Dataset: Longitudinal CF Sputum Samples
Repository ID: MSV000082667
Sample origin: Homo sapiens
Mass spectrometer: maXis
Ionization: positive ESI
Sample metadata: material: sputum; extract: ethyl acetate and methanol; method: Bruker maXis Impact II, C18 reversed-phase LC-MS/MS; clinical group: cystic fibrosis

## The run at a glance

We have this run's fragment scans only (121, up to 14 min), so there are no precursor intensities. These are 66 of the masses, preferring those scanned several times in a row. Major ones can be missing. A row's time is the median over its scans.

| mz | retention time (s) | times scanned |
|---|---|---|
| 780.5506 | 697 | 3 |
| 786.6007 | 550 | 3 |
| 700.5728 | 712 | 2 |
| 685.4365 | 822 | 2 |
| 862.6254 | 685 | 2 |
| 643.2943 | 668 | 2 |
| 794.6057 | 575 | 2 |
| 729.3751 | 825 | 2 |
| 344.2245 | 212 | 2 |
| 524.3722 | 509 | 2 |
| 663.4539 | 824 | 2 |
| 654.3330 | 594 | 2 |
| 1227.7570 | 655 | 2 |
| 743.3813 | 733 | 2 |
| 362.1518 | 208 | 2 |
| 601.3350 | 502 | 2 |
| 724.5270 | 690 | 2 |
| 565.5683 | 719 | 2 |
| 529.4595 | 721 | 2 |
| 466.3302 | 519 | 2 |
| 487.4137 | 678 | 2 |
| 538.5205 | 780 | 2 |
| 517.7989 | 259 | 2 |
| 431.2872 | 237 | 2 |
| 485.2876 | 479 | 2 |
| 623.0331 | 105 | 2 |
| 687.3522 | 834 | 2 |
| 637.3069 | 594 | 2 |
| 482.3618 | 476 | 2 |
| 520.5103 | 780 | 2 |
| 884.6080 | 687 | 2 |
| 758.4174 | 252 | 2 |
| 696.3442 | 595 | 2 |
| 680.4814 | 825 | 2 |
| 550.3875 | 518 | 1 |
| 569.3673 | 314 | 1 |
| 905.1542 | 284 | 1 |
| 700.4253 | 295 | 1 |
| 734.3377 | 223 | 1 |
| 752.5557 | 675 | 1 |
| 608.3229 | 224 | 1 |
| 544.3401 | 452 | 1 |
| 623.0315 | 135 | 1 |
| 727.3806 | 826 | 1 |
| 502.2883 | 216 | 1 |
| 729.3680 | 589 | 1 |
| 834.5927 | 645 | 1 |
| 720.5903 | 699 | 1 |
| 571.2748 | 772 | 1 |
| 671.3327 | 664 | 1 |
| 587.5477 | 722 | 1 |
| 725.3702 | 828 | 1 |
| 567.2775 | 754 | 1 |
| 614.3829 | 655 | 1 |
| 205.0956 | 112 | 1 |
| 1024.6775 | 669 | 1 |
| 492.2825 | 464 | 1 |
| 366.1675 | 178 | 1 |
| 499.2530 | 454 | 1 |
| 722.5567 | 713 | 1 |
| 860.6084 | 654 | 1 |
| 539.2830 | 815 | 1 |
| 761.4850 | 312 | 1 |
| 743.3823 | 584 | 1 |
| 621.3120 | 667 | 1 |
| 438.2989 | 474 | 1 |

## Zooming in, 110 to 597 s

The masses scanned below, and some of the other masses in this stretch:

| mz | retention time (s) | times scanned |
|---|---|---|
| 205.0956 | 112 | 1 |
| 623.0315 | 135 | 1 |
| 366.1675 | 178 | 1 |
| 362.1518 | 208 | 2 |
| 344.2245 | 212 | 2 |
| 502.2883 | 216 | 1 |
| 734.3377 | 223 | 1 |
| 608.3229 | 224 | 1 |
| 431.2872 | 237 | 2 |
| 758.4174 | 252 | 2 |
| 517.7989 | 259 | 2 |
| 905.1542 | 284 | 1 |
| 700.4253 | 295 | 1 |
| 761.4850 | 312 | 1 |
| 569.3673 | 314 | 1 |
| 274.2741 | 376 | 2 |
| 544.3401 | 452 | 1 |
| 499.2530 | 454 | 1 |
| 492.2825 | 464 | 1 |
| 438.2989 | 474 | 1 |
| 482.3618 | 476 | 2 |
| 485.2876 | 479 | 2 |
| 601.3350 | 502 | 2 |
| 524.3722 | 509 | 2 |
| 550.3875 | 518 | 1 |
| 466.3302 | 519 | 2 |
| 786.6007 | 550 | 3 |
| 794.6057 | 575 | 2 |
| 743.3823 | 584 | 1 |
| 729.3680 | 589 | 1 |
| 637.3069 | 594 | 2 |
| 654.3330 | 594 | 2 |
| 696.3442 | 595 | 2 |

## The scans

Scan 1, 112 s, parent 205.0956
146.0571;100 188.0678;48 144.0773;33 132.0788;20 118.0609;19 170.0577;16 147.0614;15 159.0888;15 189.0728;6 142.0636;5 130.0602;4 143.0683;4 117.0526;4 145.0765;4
Best ion formula, uncertain: C11H13N2O2+. A better scan would help confirm this. Much of the strong signal is not assigned to this ion.

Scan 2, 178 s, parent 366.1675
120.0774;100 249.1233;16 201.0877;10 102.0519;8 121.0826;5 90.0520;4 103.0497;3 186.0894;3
C17H24N3O6+; most likely C17H23N3O6 as [M+H]+. No structure assigned. A better scan would help confirm this. (p = 0.78).
Ranked candidates for C17H23N3O6 [M+H]+:
Phe-Glu-Ala, CC(NC(=O)C(CCC(=O)O)NC(=O)C(N)Cc1ccccc1)C(=O)O 0.15
something else 0.85
Fragment ions:
249.1233 C13H17N2O3+
201.0877 C8H13N2O4+
120.0774 C3H10N3O2+

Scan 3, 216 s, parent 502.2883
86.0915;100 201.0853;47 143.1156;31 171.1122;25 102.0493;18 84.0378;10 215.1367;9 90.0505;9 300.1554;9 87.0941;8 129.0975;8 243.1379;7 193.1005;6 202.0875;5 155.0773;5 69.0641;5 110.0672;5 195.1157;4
C22H40N5O8+; most likely C22H39N5O8 as [M+H]+. No structure assigned. Much of the strong signal is not assigned to this ion.

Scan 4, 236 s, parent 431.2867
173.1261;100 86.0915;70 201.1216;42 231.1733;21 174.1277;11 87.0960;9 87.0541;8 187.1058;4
Ion formula C20H39N4O6+; adduct and structure open. A better scan would help confirm this.

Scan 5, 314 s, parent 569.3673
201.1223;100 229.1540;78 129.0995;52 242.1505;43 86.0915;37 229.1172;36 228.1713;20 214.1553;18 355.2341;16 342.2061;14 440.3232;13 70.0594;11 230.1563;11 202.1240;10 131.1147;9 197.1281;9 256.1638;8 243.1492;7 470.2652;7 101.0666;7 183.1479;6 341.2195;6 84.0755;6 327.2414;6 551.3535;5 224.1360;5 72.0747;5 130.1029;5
C27H49N6O7+; most likely C27H48N6O7 as [M+H]+. No structure assigned. (p = 0.71).
Fragment ions:
551.3535 C27H47N6O6+
440.3232 C22H42N5O4+
355.2341 C17H31N4O4+
341.2195 C16H29N4O4+
327.2414 C21H31N2O+
256.1638 C12H22N3O3+
243.1492 C15H19N2O+
242.1505 C11H20N3O3+
229.1540 C11H21N2O3+
214.1553 C10H20N3O2+
201.1223 C9H17N2O3+
197.1281 C10H17N2O2+
183.1479 C10H19N2O+

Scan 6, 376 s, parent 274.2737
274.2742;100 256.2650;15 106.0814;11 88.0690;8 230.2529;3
C16H36NO2+; most likely C16H35NO2 as [M+H]+. No structure assigned.

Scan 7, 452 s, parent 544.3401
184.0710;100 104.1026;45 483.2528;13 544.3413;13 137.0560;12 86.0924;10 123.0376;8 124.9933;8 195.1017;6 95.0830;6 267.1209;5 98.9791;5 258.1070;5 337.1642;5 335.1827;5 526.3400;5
Ion formula C28H51NO7P+; adduct and structure open. A better scan would help confirm this. (p = 0.98).
Fragment ions:
544.3413 precursor
258.1070 C8H21NO6P+
195.1017 C11H15O3+

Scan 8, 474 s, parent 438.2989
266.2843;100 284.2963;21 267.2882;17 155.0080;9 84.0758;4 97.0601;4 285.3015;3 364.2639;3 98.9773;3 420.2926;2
Best ion formula, uncertain: C21H45NO6P+. Another ion of the same compound would help confirm this. (p = 0.55).
Fragment ions:
284.2963 C18H38NO+
266.2843 C18H36N+

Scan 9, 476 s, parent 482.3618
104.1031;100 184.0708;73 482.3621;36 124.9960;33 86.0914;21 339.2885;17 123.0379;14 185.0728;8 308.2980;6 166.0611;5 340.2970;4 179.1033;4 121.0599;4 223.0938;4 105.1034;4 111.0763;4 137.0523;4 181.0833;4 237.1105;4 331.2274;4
Ion formula C24H53NO6P+; adduct and structure open. A better scan would help confirm this. Much of the strong signal is not assigned to this ion.

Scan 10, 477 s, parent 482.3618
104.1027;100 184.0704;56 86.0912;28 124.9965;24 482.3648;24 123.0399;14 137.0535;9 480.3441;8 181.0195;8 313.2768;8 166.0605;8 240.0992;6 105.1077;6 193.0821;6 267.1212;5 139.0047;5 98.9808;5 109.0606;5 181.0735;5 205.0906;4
Ion formula C24H53NO6P+; adduct and structure open. A better scan would help confirm this. Much of the strong signal is not assigned to this ion.

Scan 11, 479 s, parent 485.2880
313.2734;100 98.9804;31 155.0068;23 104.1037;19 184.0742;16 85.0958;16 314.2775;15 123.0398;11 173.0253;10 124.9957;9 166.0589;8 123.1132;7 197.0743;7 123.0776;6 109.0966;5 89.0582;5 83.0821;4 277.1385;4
Likely the lipid LPG 16:0 (C22H45O9P, [M+H]+). Another ion of the same compound would help confirm this. (p = 0.72).
Fragment ions:
313.2734 C19H37O3+
89.0582 C4H9O2+

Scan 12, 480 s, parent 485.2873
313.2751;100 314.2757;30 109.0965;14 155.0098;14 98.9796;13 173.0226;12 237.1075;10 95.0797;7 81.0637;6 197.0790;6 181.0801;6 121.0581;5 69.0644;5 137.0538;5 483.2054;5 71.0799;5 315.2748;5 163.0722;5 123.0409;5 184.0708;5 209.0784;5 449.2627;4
Best ion formula, uncertain: C29H41O6+. Another ion of the same compound would help confirm this.

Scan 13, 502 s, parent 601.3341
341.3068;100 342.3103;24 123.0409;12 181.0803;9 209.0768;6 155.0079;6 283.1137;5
A weak lead: LPI 18:0, C27H53O12P, [M+H]+. (p = 0.52).
Fragment ions:
341.3068 C21H41O3+

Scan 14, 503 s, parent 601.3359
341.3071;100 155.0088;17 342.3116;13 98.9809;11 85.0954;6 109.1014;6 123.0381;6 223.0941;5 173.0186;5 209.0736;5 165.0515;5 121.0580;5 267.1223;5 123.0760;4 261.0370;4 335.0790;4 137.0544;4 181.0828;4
A weak lead: LPI 18:0, C27H53O12P, [M+H]+. (p = 0.52).
Fragment ions:
341.3071 C21H41O3+
267.1223 C14H19O5+
223.0941 C12H15O4+
155.0088 C3H8O5P+
109.1014 C8H13+

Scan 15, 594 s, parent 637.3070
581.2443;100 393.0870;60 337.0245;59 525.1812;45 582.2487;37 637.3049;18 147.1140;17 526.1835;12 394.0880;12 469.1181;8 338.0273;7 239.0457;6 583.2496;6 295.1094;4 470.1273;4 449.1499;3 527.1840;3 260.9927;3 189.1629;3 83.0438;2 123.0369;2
Best ion formula, uncertain: C33H51O8P2+. (p = 0.58).
Ranked candidates for C33H50O8P2 [M+H]+:
CC(C)(C)c1ccc(OP2(=O)OCC3(CO2)COP(=O)(Oc2ccc(C(C)(C)C)cc2C(C)(C)C)OC3)c(C(C)(C)C)c1 0.47
something else 0.53
Fragment ions:
637.3049 precursor
581.2443 C29H43O8P2+
525.1812 C25H35O8P2+
469.1181 C21H27O8P2+
393.0870 C15H23O8P2+

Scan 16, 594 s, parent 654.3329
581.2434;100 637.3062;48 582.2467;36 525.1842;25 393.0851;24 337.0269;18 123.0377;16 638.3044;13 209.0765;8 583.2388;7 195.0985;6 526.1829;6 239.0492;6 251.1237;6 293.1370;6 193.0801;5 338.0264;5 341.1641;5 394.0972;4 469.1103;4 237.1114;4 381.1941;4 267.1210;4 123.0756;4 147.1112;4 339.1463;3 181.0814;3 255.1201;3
Mass differences fit NH3 to 637.3062. Candidate ion formulas, none certain: C35H48N3O9+ 0.11. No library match.

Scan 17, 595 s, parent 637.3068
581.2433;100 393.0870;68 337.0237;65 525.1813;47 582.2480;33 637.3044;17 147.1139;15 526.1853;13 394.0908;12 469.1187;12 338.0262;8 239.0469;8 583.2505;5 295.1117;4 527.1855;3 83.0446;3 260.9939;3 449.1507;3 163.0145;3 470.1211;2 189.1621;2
Best ion formula, uncertain: C33H51O8P2+. (p = 0.58).
Ranked candidates for C33H50O8P2 [M+H]+:
CC(C)(C)c1ccc(OP2(=O)OCC3(CO2)COP(=O)(Oc2ccc(C(C)(C)C)cc2C(C)(C)C)OC3)c(C(C)(C)C)c1 0.47
something else 0.53
Fragment ions:
637.3044 precursor
581.2433 C29H43O8P2+
525.1813 C25H35O8P2+
469.1187 C21H27O8P2+
393.0870 C15H23O8P2+
295.1117 C22H15O+

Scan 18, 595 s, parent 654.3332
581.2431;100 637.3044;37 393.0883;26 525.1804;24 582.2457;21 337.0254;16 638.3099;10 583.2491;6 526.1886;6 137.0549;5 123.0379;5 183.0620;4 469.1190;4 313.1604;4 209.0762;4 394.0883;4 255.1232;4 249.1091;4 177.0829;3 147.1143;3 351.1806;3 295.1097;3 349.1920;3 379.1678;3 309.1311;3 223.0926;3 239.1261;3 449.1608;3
Mass differences fit NH3 to 637.3044. Candidate ion formulas, none certain: C35H48N3O9+ 0.19. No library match.

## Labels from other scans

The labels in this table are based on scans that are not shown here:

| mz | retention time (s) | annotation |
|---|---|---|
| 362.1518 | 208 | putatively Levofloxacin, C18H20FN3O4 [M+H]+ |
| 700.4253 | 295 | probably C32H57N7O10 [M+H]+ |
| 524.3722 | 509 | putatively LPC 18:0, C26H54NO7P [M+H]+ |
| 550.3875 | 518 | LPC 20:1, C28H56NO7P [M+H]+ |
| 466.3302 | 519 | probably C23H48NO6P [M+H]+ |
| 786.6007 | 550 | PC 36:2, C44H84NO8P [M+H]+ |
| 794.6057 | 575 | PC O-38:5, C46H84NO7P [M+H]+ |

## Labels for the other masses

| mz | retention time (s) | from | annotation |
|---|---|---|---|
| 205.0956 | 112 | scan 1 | tentatively C11H13N2O2+ (the spectrum may be mixed) |
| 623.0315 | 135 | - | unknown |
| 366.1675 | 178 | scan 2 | probably C17H23N3O6 [M+H]+ |
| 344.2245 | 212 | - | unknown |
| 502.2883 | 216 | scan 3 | probably C22H39N5O8 [M+H]+ (the spectrum may be mixed) |
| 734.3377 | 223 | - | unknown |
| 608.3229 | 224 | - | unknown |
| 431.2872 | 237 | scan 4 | probably C20H39N4O6+ |
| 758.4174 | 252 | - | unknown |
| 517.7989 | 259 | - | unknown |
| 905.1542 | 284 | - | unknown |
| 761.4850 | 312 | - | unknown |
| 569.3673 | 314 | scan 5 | probably C27H48N6O7 [M+H]+ |
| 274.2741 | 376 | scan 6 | probably C16H35NO2 [M+H]+ |
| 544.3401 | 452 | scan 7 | probably C28H51NO7P+ |
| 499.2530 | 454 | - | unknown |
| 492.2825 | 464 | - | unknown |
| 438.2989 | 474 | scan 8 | tentatively C21H45NO6P+ |
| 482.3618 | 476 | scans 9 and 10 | probably C24H53NO6P+ (the spectrum may be mixed) |
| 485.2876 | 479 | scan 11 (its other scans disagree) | likely LPG 16:0, C22H45O9P [M+H]+ |
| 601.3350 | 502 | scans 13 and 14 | tentatively LPI 18:0, C27H53O12P [M+H]+ |
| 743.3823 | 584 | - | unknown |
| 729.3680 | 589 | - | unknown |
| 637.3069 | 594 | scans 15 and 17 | tentatively C33H51O8P2+ |
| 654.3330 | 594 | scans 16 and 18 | unknown |
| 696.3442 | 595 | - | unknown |